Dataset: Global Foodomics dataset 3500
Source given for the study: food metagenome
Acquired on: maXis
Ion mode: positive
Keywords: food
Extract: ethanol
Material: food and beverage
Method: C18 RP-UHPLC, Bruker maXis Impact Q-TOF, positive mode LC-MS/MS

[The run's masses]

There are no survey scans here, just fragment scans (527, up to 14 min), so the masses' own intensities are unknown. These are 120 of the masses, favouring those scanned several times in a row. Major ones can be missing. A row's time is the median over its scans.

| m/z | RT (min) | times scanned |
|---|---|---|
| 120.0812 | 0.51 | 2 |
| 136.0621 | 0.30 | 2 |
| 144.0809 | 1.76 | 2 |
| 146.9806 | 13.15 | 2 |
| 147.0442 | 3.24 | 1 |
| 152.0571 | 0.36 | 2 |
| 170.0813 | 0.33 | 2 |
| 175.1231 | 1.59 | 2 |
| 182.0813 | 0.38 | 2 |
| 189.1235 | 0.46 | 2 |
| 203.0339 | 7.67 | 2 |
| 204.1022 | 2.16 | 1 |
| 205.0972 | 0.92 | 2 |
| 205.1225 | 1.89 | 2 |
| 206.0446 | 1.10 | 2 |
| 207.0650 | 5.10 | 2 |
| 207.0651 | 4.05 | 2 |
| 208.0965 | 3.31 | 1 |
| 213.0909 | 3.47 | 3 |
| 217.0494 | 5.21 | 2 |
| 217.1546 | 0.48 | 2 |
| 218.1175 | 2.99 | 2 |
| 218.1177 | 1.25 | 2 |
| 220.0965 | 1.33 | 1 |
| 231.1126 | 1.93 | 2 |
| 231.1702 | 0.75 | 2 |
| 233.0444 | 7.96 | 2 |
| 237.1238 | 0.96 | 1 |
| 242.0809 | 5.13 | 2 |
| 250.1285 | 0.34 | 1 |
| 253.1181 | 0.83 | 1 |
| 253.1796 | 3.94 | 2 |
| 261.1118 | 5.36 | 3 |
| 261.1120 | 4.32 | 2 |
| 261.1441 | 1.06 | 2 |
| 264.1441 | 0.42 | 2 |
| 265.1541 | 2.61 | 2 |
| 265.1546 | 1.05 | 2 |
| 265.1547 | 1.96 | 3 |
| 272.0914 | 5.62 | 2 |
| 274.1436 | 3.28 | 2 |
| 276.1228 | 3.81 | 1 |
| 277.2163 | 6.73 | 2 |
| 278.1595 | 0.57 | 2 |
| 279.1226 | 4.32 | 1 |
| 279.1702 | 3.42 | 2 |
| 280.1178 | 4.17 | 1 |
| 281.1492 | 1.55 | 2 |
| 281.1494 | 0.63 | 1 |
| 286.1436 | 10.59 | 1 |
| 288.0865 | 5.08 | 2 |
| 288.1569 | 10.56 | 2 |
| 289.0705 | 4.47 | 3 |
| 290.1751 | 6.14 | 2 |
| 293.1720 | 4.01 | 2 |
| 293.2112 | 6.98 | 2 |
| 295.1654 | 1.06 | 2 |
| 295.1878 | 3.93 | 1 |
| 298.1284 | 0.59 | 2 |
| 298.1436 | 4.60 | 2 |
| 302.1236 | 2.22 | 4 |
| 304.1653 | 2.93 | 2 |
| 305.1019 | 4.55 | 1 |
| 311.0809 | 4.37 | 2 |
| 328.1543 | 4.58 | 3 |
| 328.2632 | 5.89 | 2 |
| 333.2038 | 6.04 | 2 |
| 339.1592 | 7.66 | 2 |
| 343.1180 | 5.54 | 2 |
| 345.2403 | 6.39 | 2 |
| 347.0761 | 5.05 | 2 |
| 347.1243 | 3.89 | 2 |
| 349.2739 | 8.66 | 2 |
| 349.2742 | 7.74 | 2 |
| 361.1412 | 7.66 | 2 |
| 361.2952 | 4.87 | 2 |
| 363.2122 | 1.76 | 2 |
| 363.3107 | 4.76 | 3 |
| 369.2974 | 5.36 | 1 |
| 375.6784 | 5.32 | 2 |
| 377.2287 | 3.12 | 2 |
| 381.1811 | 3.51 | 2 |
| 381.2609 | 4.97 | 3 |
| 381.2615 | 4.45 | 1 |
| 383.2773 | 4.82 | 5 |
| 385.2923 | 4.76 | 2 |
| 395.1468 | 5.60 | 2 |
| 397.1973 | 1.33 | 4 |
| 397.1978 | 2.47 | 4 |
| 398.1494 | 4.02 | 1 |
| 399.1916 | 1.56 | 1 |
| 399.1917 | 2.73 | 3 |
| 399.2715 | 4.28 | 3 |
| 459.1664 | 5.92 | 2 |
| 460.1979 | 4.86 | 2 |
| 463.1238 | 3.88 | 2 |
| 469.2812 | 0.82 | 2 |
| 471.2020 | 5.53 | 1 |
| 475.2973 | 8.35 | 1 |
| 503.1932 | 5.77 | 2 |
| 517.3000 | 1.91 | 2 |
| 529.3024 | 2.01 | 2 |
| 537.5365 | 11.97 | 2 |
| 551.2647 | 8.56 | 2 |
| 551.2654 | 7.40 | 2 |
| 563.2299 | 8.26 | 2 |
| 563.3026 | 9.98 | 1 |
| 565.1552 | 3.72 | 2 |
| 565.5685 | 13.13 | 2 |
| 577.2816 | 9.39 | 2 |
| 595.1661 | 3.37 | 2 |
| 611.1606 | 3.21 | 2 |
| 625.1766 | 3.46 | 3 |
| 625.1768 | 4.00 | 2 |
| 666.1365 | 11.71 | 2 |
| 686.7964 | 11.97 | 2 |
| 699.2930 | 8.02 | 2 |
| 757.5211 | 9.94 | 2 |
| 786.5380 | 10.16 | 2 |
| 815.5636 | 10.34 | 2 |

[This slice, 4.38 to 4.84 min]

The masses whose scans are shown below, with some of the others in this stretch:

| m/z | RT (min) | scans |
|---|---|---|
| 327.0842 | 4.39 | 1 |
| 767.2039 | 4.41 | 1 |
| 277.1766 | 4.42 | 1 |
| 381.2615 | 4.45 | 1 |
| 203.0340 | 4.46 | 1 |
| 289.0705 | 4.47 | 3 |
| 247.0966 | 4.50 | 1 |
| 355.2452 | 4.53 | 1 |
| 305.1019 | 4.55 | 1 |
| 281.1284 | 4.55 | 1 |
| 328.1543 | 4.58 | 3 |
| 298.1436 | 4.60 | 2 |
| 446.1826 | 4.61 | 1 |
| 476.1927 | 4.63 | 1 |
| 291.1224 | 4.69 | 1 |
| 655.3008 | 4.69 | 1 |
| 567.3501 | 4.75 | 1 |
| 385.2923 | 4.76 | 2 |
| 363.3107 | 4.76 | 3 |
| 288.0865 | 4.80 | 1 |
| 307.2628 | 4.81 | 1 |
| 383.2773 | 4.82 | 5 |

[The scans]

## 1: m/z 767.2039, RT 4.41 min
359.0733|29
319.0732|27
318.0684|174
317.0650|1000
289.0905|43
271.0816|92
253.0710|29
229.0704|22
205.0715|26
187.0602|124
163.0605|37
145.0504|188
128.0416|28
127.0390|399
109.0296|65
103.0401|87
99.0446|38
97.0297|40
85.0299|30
Fragments: 317.0650 C16H13O7+, 145.0504 C6H9O4+, 127.0390 C6H7O3+. Ion formula C34H39O20+; adduct and structure open. Estimated probability 0.98.

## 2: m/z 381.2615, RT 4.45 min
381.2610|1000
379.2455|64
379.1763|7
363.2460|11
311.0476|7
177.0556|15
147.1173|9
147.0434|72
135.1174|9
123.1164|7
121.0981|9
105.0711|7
Fragments with one fitting formula: 147.1173 C11H15+, 135.1174 C10H15+.

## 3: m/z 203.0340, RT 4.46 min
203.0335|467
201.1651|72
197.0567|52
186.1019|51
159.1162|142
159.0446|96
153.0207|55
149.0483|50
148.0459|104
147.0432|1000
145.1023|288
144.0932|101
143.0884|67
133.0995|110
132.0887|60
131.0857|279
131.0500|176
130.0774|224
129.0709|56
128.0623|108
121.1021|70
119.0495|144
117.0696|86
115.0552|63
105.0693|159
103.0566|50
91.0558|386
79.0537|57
Assigned ions: 159.0446 C10H7O2+, 131.0500 C9H7O+, 119.0495 C8H7O+, 115.0552 C9H7+. C11H7O4+; most likely C11H6O4 as [M+H]+. No structure assigned. Some main peaks are unassigned, so the spectrum may be mixed.

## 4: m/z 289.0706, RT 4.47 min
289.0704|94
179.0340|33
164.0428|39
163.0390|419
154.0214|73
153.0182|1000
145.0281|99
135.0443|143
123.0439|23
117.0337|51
Assigned product ions: 163.0390 C9H7O3+, 153.0182 C7H5O4+, 145.0281 C9H5O2+, 135.0443 C8H7O2+. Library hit: Eriodictyol; C15H12O6; [M+H]+; C1(c2ccc(O)c(O)c2)CC(=O)c2c(O)cc(O)cc2O1. Alternative with the same formula: O=C1c2cc(O)cc(O)c2OCC1c1ccc(O)c(O)c1. Compound class: Flavonoids.

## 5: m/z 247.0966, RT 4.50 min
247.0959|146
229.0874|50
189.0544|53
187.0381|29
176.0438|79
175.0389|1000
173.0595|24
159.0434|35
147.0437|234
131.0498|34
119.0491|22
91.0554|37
Assigned product ions: 189.0544 C11H9O3+, 175.0389 C10H7O3+, 147.0437 C9H7O2+. C14H15O4+; most likely C14H14O4 as [M+H]+. No structure assigned. Estimated probability 0.98. Class: Coumarins and derivatives.
Candidates for C14H14O4 [M+H]+, with the chance of each: CC1(C)Oc2ccc3ccc(=O)oc3c2CC1O 0.28 | columbianetin, CC(C)(O)C1Cc2c(ccc3ccc(=O)oc23)O1 0.14 | CC1(CO)CCc2c(ccc3ccc(=O)oc23)O1 0.11 | CC(CO)C1Cc2c(ccc3ccc(=O)oc23)O1 (in silico) 0.08 | CC1(C)OC1Cc1c(O)ccc2ccc(=O)oc12 0.03 | other 0.36

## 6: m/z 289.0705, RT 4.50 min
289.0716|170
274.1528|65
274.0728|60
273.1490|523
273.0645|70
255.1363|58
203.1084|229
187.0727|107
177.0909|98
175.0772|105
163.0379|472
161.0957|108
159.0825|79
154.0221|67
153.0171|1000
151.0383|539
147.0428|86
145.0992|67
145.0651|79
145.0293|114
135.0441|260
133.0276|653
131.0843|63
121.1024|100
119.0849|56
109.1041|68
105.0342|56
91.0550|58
Fragments: 151.0383 C8H7O3+, 145.0293 C9H5O2+, 135.0441 C8H7O2+. Ion formula C15H13O6+; adduct and structure open.

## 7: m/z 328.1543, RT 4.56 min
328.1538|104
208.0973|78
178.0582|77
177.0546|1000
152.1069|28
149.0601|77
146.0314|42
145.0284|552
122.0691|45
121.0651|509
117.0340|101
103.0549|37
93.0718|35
Ion formula C19H22NO4+; adduct and structure open. Estimated probability 1.00. Class: Cinnamic acids and derivatives.

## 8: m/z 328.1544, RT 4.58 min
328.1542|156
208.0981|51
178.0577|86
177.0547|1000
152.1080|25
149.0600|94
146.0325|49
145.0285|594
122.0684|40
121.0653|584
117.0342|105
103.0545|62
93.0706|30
Ion formula C19H22NO4+; adduct and structure open. Estimated probability 1.00. Class: Cinnamic acids and derivatives.

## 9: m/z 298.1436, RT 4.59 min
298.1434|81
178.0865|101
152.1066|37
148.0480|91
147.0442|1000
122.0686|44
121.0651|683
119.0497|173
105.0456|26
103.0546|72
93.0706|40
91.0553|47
Fragments: 178.0865 C10H12NO2+, 147.0442 C9H7O2+, 121.0651 C8H9O+, 119.0497 C8H7O+, 103.0546 C8H7+, 91.0553 C7H7+. Likely CN(CCc1ccc(O)cc1)C(=O)C=Cc1ccc(O)cc1 (C18H19NO3, [M+H]+). Estimated probability 0.72.
Candidates for C18H19NO3 [M+H]+, with the chance of each: CN(CCc1ccc(O)cc1)C(=O)C=Cc1ccc(O)cc1 0.72 | other 0.28

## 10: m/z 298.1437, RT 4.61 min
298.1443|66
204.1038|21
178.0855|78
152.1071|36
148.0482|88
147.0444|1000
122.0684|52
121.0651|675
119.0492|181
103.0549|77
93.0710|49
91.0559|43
Fragments: 147.0444 C9H7O2+, 121.0651 C8H9O+, 119.0492 C8H7O+. Ion formula C18H20NO3+; adduct and structure open. Estimated probability 1.00.

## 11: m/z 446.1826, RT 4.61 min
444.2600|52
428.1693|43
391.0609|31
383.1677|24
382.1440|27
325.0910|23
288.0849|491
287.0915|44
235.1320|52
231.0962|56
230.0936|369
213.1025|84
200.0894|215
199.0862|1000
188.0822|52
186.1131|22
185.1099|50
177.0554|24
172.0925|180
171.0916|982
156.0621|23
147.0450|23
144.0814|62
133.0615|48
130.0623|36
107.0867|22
Assigned product ions: 230.0936 C12H12N3O2+, 199.0862 C12H11N2O+, 188.0822 C10H10N3O+, 171.0916 C11H11N2+, 144.0814 C10H10N+. Formula C24H23N5O4, ion [M+H]+. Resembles Fumiquinazoline a (CC1NC2N(C1=O)c1ccccc1C2(O)CC1C(=O)NC(C)c2nc3ccccc3c(=O)n21) but not peak for peak; possibly an isomer.

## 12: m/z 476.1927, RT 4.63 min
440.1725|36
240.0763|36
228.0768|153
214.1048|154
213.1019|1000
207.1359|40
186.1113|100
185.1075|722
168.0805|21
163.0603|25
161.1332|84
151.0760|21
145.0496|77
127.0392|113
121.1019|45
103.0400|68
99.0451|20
Assigned product ions: 240.0763 C13H10N3O2+, 228.0768 C12H10N3O2+, 213.1019 C13H13N2O+, 185.1075 C12H13N2+. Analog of Scequinadoline I (CC(C)C1(O)NC(=O)C(CC2(O)c3ccccc3N3C(=O)C(C)(C)NC32)n2c1nc1ccccc1c2=O); mass difference -28.0313, -C2H4. 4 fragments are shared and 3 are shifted. Likely C25H25N5O5, observed as [M+H]+. The formula is firmer than the structure.

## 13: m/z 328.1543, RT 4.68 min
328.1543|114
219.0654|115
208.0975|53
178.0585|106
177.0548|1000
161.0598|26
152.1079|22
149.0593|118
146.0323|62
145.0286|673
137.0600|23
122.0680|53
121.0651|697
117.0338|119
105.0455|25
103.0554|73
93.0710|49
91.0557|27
Peaks explained: 177.0548 C10H9O3+, 145.0286 C9H5O2+, 121.0651 C8H9O+. Ion formula C19H22NO4+; adduct and structure open. Estimated probability 1.00. Class: Cinnamic acids and derivatives.

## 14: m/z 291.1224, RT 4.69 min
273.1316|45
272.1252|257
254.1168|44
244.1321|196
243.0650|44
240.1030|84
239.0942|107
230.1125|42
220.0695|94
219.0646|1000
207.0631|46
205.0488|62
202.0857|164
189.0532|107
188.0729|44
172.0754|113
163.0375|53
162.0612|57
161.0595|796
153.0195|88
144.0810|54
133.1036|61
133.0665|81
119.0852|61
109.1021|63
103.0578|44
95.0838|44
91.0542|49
Fragments with one fitting formula: 144.0810 C10H10N+, 119.0852 C9H11+.

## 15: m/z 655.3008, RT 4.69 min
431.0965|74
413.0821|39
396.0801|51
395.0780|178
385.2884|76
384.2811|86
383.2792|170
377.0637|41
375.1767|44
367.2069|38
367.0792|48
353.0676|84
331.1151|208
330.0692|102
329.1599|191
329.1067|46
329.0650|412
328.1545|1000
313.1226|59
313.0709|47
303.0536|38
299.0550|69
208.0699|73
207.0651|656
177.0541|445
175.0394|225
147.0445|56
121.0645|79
Assigned product ions: 328.1545 C19H22NO4+, 207.0651 C11H11O4+, 177.0541 C10H9O3+. Best ion formula, uncertain: C38H43N2O8+. Estimated probability 0.56.

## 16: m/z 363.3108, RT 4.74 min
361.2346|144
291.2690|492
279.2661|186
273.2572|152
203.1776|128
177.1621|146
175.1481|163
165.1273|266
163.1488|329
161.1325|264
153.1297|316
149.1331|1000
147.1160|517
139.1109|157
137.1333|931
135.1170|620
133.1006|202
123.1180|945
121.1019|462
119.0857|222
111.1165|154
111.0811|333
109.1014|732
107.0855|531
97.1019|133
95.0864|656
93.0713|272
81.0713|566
Assigned ions: 149.1331 C11H17+, 137.1333 C10H17+. Best ion formula, uncertain: C20H43O5+. Estimated probability 0.69.

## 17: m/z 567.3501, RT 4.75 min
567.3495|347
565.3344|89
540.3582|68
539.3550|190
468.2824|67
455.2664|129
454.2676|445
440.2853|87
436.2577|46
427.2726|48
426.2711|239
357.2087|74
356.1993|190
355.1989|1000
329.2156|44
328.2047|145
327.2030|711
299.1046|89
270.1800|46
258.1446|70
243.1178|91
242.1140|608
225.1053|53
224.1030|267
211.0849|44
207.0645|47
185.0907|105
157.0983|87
Assigned product ions: 355.1989 C16H27N4O5+, 327.2030 C15H27N4O4+. C27H47N6O7+; most likely C27H46N6O7 as [M+H]+. No structure assigned. Estimated probability 0.99. Class: Carboxylic acids and derivatives.
Candidates for C27H46N6O7 [M+H]+, with the chance of each: Cyclo(glycylleucylvalylleucylprolylseryl), CC(C)CC1N=C(O)C(C(C)C)N=C(O)C(CC(C)C)N=C(O)CN=C(O)C(CO)N=C(O)C2CCCN2C1=O 0.09 | CCC(C)C1NC(=O)CNC(=O)C(CO)NC(=O)C2CCCN2C(=O)C(C(C)CC)NC(=O)C(C(C)C)NC1=O (in silico) 0.06 | other 0.85

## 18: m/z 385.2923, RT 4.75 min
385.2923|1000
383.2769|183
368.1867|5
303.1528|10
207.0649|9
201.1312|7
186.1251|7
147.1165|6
No confident match or formula.

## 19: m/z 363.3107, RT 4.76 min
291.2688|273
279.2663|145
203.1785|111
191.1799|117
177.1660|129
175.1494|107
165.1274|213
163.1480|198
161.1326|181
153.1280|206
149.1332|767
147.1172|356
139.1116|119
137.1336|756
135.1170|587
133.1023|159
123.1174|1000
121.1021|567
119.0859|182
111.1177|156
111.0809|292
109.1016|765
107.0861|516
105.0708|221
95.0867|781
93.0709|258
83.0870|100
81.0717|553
Assigned ions: 149.1332 C11H17+, 137.1336 C10H17+, 123.1174 C9H15+, 109.1016 C8H13+. Best ion formula, uncertain: C20H43O5+. Estimated probability 0.69.

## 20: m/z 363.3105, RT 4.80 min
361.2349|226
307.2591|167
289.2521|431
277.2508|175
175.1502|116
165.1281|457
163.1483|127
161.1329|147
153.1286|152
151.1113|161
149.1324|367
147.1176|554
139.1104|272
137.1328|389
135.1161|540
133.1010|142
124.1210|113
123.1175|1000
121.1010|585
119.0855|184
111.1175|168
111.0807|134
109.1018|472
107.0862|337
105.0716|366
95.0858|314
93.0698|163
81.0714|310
Best ion formula, uncertain: C20H43O5+. Estimated probability 0.69.

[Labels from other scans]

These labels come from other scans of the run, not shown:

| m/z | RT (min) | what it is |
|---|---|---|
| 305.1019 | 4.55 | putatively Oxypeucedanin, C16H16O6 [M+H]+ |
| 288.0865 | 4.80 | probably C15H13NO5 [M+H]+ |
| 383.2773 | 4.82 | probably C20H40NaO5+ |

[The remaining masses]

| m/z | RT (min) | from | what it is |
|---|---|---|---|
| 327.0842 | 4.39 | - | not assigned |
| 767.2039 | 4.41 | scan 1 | C34H39O20+ |
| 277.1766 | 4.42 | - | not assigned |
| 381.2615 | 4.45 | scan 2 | not assigned |
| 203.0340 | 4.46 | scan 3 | probably C11H6O4 [M+H]+ (the spectrum may be mixed) |
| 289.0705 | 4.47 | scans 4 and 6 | putatively Eriodictyol or an isomer, C15H12O6 [M+H]+ |
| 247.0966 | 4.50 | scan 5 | probably C14H14O4 [M+H]+ |
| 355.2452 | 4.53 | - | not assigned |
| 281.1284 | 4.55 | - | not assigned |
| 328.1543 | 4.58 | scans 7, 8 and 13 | C19H22NO4+ |
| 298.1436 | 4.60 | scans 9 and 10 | likely CN(CCc1ccc(O)cc1)C(=O)C=Cc1ccc(O)cc1, C18H19NO3 [M+H]+ |
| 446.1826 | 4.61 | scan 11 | tentatively Fumiquinazoline a or an isomer, C24H23N5O4 [M+H]+ |
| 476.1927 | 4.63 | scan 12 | probably C25H25N5O5 [M+H]+ |
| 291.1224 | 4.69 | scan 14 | not assigned |
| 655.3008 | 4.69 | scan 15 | tentatively C38H43N2O8+ |
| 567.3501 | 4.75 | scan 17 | probably C27H46N6O7 [M+H]+ |
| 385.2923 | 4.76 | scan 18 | not assigned |
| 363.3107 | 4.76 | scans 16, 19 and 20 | tentatively C20H43O5+ |
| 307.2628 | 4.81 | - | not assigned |